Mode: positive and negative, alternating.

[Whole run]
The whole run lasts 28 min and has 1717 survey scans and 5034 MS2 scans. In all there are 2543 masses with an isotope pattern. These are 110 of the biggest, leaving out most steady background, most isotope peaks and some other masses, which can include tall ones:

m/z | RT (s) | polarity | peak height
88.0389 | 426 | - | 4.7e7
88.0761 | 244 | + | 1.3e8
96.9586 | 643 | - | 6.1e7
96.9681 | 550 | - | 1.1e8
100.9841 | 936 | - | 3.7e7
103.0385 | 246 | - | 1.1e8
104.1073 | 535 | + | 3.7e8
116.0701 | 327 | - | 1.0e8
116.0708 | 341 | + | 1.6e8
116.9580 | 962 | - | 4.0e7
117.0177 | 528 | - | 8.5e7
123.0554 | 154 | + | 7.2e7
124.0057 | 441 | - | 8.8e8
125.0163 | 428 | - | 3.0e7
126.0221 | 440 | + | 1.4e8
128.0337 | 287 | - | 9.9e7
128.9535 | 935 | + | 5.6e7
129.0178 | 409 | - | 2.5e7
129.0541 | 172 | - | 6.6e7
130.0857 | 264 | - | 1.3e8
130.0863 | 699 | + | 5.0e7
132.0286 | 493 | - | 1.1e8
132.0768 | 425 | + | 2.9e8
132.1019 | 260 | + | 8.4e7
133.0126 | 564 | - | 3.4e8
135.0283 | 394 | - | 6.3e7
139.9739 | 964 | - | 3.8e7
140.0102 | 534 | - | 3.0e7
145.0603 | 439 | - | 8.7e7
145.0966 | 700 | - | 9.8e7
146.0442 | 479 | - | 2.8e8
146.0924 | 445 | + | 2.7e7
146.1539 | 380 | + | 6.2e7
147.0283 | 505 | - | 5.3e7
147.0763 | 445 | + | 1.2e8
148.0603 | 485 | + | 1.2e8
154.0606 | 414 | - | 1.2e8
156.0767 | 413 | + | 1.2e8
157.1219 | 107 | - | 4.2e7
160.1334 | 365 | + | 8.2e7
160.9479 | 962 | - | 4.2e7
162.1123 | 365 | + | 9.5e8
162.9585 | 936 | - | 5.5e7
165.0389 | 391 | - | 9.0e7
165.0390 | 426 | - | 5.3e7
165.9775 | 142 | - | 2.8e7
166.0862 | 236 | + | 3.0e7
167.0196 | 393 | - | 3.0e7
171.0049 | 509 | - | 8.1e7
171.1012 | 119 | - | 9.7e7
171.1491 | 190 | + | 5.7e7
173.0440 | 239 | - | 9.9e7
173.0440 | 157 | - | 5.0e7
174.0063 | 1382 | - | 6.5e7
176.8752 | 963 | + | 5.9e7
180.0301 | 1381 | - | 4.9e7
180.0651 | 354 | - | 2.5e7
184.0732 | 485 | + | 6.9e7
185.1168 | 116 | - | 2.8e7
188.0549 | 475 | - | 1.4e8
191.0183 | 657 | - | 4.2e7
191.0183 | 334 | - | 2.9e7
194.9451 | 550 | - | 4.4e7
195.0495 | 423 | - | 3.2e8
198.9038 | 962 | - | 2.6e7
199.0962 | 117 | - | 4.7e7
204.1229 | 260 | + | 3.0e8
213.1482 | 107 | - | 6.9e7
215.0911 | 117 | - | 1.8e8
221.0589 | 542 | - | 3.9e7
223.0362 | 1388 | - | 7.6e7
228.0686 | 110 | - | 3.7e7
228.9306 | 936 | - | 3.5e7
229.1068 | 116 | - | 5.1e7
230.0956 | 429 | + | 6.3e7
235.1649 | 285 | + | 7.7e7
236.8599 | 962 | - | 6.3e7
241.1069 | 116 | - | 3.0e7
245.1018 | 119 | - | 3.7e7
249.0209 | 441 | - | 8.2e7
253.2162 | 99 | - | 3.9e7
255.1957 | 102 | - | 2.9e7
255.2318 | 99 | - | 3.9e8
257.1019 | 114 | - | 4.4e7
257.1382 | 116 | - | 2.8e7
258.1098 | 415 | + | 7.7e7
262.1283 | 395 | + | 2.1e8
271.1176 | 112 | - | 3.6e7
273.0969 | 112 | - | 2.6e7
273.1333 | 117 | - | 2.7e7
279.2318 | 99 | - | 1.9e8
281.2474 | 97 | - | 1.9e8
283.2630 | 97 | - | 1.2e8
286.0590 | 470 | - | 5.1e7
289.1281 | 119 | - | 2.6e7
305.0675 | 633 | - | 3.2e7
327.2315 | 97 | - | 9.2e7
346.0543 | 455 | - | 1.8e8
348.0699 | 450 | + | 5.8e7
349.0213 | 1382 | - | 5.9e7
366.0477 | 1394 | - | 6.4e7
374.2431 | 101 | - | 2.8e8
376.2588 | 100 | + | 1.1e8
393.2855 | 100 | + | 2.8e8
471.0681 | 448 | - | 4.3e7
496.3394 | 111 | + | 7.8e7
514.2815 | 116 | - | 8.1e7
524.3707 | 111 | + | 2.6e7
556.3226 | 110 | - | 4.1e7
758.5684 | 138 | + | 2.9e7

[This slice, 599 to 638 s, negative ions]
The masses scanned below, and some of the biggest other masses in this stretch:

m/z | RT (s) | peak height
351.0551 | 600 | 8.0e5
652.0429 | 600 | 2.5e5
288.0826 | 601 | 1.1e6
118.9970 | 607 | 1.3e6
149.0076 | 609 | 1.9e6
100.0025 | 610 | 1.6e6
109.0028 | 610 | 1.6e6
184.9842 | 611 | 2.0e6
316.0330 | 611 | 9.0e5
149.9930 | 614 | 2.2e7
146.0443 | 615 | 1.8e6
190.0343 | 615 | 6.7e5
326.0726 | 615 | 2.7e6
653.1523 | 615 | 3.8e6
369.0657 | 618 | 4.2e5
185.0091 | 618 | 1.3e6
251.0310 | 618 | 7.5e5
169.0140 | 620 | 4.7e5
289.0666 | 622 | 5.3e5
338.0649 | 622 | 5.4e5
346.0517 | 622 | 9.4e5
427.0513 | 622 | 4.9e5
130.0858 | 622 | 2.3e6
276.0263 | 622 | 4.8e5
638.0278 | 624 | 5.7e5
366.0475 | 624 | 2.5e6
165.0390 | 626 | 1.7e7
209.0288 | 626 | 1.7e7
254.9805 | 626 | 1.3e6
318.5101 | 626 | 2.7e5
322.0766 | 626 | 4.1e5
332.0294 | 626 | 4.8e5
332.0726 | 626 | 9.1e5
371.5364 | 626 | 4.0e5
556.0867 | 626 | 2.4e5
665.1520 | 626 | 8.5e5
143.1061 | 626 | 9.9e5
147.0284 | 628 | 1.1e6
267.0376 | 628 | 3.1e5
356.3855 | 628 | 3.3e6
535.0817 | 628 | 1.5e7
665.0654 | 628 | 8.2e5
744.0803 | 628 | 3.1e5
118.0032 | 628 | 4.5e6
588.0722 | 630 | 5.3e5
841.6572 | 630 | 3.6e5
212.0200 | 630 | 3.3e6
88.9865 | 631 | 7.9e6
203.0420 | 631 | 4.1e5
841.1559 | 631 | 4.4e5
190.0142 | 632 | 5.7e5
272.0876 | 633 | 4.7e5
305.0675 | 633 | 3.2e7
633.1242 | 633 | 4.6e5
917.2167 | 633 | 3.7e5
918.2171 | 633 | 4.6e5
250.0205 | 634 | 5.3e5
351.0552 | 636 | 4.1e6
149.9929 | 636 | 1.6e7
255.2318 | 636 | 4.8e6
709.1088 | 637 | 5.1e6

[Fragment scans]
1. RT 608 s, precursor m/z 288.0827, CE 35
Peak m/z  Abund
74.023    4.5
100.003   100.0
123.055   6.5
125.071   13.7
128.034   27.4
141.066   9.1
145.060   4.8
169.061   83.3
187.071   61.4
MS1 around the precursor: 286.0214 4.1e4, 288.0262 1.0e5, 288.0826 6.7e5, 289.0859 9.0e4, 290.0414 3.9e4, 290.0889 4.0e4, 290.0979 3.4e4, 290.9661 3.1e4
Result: Ranked ion formulas (unconfirmed): C10H14N3O7- 0.86. The first would be C10H15N3O7 as [M-H]-. Under C10H14N3O7-: assigned product ions: 187.071 C7H11N2O4-, 169.061 C7H9N2O3-, 145.060 C5H9N2O3-, 141.066 C6H9N2O2-, 128.034 C5H6NO3-, 125.071 C6H9N2O-, 100.003 C3H2NO3-, 74.023 C2H4NO2-. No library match.

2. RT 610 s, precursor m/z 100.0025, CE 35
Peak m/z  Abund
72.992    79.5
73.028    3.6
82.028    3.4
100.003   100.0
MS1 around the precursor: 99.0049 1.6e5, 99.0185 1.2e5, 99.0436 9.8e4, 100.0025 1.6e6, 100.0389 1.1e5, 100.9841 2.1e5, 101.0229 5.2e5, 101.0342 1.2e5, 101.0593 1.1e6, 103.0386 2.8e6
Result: Mass differences fit HCN to 72.992. Small ions: 72.992 C2HO3-. Ranked ion formulas (unconfirmed): C3H2NO3- 0.64. The first would be C3H3NO3 as [M-H]-. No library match.

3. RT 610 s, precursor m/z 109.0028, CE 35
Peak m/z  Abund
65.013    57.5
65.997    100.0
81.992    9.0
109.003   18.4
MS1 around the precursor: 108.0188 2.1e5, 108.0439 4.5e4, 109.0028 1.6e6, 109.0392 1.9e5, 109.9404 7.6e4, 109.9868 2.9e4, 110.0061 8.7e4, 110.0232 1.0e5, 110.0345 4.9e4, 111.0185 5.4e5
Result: Mass differences fit HNCO to 65.997, CO2 to 65.013. No formula scored well. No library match.

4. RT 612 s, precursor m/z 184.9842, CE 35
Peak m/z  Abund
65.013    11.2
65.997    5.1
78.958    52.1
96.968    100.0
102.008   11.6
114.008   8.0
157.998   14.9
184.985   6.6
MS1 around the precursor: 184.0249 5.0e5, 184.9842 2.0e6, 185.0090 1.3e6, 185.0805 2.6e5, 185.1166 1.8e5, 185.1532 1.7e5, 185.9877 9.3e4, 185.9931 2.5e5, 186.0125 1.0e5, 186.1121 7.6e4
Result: Tentatively 3-phosphoglyceric acid, O=C(O)C(O)COP(=O)(O)O (C3H7O7P, [M-H]-).
Possible structures for C3H7O7P [M-H]- (probability):
3-phosphoglyceric acid, O=C(O)C(O)COP(=O)(O)O (0.56)
2-phosphoglyceric acid, O=C(O)C(CO)OP(=O)(O)O (0.22)
phosphono 2,3-dihydroxypropanoate, O=C(OP(=O)(O)O)C(O)CO (0.03)
not listed (0.19)
Fragment ions:
m/z 184.985 C3H6O7P- precursor
m/z 96.968 H2O4P- loss of C3H4O3
m/z 78.958 O3P-

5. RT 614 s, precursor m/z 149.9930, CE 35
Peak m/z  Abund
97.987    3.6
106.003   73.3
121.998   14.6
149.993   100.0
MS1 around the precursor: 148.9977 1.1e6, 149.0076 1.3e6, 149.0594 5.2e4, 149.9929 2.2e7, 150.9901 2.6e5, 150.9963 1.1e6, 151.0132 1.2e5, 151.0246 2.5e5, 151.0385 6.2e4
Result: Mass differences fit CO to 121.998, CO2 to 106.003. No formula scored well. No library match.

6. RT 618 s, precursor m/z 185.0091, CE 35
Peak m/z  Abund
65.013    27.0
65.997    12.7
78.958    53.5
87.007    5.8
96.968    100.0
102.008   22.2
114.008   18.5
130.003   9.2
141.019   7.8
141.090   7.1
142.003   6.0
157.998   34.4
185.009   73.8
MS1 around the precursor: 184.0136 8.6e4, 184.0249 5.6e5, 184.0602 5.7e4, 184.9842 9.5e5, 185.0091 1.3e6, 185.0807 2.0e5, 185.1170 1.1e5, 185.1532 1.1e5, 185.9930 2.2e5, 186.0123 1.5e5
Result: Mass differences fit HCN to 157.998. Small ions: 87.007 C3H3O3-. No formula scored well. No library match. The spectrum may be mixed.

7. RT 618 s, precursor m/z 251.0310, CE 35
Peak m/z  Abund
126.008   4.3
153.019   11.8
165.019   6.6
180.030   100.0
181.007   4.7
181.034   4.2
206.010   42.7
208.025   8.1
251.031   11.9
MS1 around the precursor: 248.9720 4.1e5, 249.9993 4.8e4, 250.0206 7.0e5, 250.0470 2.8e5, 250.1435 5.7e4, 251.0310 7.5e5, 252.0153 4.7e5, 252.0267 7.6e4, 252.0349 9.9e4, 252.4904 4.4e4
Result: Mass differences fit CH3NO to 206.010. Ranked ion formulas (unconfirmed): C10H7N2O6- 0.82. Under C10H7N2O6-: peaks explained: 208.025 C9H6NO5-, 180.030 C8H6NO4-, 165.019 C8H5O4-, 153.019 C7H5O4-. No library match.

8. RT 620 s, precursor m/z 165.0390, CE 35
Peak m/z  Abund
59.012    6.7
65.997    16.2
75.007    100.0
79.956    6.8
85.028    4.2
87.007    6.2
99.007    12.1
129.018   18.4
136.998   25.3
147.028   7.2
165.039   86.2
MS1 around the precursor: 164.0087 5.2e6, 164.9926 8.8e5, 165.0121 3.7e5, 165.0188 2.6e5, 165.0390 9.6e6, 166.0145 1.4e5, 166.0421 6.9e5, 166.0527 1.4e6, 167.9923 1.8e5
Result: [M-H]- of C5H10O6; a weak lead is Xylonic acid, O=C(O)C(O)C(O)C(O)CO or something close to it.
Possible structures for C5H10O6 [M-H]- (probability):
Xylonic acid, O=C(O)C(O)C(O)C(O)CO (0.44)
not listed (0.56)
Fragment ions:
m/z 165.039 C5H9O6- precursor
m/z 147.028 C5H7O5- loss of H2O
m/z 129.018 C5H5O4- loss of 2 H2O
m/z 99.007 C4H3O3-
m/z 87.007 C3H3O3- loss of C2H6O3
m/z 85.028 C4H5O2- loss of CH4O4
m/z 75.007 C2H3O3- loss of C3H6O3
m/z 59.012 C2H3O2-

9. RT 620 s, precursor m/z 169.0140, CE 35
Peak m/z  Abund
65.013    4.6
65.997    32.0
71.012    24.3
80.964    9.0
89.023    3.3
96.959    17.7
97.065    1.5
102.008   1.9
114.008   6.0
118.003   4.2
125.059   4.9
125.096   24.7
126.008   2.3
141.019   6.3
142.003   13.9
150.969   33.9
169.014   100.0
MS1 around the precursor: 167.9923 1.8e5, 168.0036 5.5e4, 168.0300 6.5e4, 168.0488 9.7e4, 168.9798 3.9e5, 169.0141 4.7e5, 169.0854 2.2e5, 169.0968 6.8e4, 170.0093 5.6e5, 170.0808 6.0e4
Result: Tentative composition C7H5O5-. The spectrum may be mixed.

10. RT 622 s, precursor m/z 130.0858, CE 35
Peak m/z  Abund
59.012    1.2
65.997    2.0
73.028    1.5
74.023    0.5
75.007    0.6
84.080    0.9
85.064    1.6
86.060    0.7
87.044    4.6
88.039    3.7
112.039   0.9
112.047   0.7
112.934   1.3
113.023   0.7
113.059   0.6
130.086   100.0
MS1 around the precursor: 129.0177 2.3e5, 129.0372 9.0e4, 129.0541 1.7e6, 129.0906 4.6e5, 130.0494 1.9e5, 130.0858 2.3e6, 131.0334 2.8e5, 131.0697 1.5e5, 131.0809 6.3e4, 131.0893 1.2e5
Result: Mass differences fit NH3 to 113.059, C3H6 to 88.039, CH3NO to 85.064, CH2O2 to 84.080. Ranked ion formulas (unconfirmed): C6H12NO2- 0.78. Under C6H12NO2-: peaks explained: 88.039 C3H6NO2-, 87.044 C4H7O2-, 86.060 C4H8NO-, 85.064 C5H9O-, 84.080 C5H10N-, 74.023 C2H4NO2-, 73.028 C3H5O2-, 59.012 C2H3O2-. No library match.

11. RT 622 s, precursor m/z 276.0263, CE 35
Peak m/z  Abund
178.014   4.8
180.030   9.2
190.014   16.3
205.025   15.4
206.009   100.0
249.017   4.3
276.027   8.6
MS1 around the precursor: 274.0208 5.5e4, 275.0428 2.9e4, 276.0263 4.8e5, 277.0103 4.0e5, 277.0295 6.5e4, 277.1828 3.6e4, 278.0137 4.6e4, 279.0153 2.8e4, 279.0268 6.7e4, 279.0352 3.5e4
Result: Ranked ion formulas (unconfirmed): C9H11NO7P- 0.76. The first would be C9H12NO7P as [M-H]-. Under C9H11NO7P-: fragments: 249.017 C8H10O7P-, 205.025 C7H10O5P-, 180.030 C8H6NO4-. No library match.

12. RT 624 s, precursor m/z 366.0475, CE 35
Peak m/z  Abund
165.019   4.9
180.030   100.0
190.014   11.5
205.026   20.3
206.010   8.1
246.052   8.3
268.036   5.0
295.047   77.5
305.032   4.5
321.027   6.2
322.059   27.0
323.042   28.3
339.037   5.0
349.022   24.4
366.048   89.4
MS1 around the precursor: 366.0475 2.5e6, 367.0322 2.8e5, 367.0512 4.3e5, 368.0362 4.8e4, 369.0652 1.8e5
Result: Mass differences fit NH3 to 349.022, HNCO to 323.042, CO2 to 322.059, C6H8O6 to 190.014. Ranked ion formulas (unconfirmed): C15H13ClN3O6- 0.14. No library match.

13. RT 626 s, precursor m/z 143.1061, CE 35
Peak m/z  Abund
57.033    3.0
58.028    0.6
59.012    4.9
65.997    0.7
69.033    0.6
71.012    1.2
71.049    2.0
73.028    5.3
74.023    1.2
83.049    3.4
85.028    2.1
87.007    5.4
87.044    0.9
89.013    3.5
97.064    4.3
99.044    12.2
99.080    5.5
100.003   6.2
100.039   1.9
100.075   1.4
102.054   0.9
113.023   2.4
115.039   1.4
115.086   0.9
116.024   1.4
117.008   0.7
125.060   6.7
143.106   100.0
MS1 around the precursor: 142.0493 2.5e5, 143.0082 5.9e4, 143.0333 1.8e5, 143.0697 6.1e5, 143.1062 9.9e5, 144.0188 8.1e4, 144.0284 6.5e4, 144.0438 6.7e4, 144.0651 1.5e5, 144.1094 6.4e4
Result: Mass differences fit C2H6O to 97.064. Small ions: 115.086 C5H11N2O-, 87.044 C4H7O2-, 73.028 C3H5O2-, 71.012 C3H3O2-, 59.012 C2H3O2-, 57.033 C3H5O-. No formula scored well. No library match.

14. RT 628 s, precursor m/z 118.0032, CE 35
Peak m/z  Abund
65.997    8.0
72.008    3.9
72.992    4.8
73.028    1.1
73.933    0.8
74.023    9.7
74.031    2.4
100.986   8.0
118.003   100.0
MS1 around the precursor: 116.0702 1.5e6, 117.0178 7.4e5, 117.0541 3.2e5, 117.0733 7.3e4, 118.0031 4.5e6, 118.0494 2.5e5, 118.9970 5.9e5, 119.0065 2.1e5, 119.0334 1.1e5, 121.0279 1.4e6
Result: No formula scored well. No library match.

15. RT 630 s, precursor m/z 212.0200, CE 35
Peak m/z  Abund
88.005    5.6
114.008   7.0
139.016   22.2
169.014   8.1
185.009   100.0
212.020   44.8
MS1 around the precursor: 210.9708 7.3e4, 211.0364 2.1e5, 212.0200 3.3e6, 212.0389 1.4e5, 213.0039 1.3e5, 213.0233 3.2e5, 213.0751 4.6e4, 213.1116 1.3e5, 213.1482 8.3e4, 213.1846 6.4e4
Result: Mass differences fit HCN to 185.009. Ranked ion formulas (unconfirmed): C8H6NO6- 0.94. The first would be C8H7NO6 as [M-H]-. Under C8H6NO6-: assigned product ions: 185.009 C7H5O6-, 169.014 C7H5O5-, 88.005 C2H2NO3-. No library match.

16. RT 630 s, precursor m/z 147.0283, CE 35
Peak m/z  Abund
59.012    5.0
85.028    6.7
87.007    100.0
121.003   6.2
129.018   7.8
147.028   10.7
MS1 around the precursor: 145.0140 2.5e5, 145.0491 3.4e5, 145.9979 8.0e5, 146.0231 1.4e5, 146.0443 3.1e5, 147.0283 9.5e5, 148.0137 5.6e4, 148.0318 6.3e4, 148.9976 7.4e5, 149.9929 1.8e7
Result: Formula only (level 4): ion C5H7O5-; adduct uncertain.
Fragment ions:
m/z 147.028 C5H7O5- precursor
m/z 129.018 C5H5O4- loss of H2O
m/z 87.007 C3H3O3- loss of C2H4O2
m/z 85.028 C4H5O2- loss of CH2O3
m/z 59.012 C2H3O2- loss of C3H4O3

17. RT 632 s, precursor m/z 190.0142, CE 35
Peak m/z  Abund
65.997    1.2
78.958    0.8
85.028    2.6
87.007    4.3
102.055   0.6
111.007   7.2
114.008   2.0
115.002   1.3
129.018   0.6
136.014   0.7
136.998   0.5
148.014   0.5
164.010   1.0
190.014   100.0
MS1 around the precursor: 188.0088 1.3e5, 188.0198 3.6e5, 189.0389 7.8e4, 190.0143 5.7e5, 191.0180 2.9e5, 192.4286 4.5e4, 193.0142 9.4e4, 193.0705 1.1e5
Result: No formula scored well. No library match.

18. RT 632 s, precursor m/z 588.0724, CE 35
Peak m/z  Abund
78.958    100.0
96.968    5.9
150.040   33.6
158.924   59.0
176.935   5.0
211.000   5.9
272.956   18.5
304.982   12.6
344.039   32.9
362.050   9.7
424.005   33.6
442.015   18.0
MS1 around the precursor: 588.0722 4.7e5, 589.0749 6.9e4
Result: C16H25N5O15P2, seen as [M-H]-. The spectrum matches GDP-L-fucose, CC1OC(OP(=O)(O)OP(=O)(O)OCC2OC(n3cnc4c(=O)[nH]c(N)nc43)C(O)C2O)C(O)C(O)C1O (MSI level 2). Stereochemistry is not determined.
Fragment ions:
m/z 150.040 C4H8NO5-
m/z 78.958 O3P-

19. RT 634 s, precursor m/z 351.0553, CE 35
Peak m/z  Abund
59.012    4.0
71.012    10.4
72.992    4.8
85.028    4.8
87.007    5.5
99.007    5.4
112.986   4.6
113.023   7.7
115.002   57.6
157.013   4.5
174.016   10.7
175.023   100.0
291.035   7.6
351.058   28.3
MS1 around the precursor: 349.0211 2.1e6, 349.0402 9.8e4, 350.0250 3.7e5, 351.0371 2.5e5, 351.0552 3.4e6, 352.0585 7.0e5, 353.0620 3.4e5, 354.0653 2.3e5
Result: Ion formula C12H15O12-; adduct and structure open.
Fragment ions:
m/z 351.058 C12H15O12- precursor
m/z 291.035 C10H11O10- loss of C2H4O2
m/z 175.023 C6H7O6-
m/z 157.013 C6H5O5-
m/z 115.002 C4H3O4-
m/z 113.023 C5H5O3-
m/z 112.986 C4HO4-
m/z 99.007 C4H3O3-
m/z 87.007 C3H3O3-
m/z 85.028 C4H5O2-
m/z 72.992 C2HO3-
m/z 71.012 C3H3O2-
m/z 59.012 C2H3O2-

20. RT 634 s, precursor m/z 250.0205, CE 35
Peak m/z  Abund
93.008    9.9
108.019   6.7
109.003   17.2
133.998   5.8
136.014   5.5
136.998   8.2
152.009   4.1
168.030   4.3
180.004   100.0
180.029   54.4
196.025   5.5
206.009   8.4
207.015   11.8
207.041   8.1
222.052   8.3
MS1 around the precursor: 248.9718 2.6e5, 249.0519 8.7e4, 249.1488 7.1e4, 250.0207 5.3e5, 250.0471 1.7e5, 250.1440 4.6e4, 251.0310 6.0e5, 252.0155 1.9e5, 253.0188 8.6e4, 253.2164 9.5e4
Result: Mass differences fit HNCO to 207.015, C2H8NO4P to 109.003. Small ions: 108.019 C4H2N3O-. No formula scored well. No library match.

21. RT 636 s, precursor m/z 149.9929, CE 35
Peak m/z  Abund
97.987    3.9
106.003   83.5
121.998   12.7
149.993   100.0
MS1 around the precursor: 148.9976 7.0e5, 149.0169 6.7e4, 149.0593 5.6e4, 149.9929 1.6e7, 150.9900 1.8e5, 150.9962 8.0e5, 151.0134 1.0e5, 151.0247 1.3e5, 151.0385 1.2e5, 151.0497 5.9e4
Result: Mass differences fit CO to 121.998, CO2 to 106.003. No formula scored well. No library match.

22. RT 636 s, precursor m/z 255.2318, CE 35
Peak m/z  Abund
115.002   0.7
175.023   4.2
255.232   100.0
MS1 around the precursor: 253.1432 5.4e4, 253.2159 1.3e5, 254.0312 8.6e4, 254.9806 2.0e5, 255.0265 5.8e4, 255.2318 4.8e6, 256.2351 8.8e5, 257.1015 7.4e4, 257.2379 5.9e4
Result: Ion C16H31O2-, likely [M-H]- of C16H32O2; structure open.

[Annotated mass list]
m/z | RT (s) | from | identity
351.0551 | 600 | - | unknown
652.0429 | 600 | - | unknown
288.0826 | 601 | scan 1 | unknown
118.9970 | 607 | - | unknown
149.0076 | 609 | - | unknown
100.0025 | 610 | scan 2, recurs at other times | unknown (perhaps background, or a peak's tail)
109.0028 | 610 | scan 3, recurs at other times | unknown (perhaps background, or a peak's tail)
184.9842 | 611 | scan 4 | tentatively 3-phosphoglyceric acid, C3H7O7P [M-H]-
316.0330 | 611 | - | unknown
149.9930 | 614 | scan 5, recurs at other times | unknown (perhaps background, or a peak's tail)
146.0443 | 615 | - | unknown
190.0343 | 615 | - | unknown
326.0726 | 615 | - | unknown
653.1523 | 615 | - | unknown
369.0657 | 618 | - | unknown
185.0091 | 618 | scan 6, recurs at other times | unknown (perhaps background, or a peak's tail)
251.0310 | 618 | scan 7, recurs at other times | unknown (perhaps background, or a peak's tail)
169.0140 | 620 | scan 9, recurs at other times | tentatively C7H5O5- (the spectrum may be mixed) (perhaps background, or a peak's tail)
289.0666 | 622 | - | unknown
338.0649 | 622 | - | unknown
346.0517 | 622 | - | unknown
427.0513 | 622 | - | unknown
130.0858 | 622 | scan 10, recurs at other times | unknown (perhaps background, or a peak's tail)
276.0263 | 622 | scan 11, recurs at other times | unknown (perhaps background, or a peak's tail)
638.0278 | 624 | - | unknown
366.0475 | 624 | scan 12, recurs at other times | unknown (perhaps background, or a peak's tail)
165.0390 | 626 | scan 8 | tentatively Xylonic acid or an isomer, C5H10O6 [M-H]-
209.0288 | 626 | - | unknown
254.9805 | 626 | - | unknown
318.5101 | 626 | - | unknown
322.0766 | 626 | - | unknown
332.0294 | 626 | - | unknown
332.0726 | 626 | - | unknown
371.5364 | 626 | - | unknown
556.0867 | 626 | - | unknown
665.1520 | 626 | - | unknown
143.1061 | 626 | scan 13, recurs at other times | unknown (perhaps background, or a peak's tail)
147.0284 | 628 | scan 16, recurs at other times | C5H7O5- (perhaps background, or a peak's tail)
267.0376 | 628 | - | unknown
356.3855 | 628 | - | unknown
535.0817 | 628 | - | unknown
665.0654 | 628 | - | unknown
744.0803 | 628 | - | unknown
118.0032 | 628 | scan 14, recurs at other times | unknown (perhaps background, or a peak's tail)
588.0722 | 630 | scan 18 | putatively GDP-L-fucose or an isomer, C16H25N5O15P2 [M-H]-
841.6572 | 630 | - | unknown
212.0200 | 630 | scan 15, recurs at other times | unknown (perhaps background, or a peak's tail)
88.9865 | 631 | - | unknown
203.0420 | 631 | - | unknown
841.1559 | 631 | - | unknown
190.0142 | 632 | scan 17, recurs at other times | unknown (perhaps background, or a peak's tail)
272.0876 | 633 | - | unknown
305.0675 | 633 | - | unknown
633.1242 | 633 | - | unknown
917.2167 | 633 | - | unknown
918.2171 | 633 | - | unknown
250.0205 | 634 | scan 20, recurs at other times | unknown (perhaps background, or a peak's tail)
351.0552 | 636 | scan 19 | C12H15O12-
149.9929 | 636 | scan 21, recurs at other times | unknown (perhaps background, or a peak's tail)
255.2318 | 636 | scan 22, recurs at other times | probably C16H32O2 [M-H]- (perhaps background, or a peak's tail)
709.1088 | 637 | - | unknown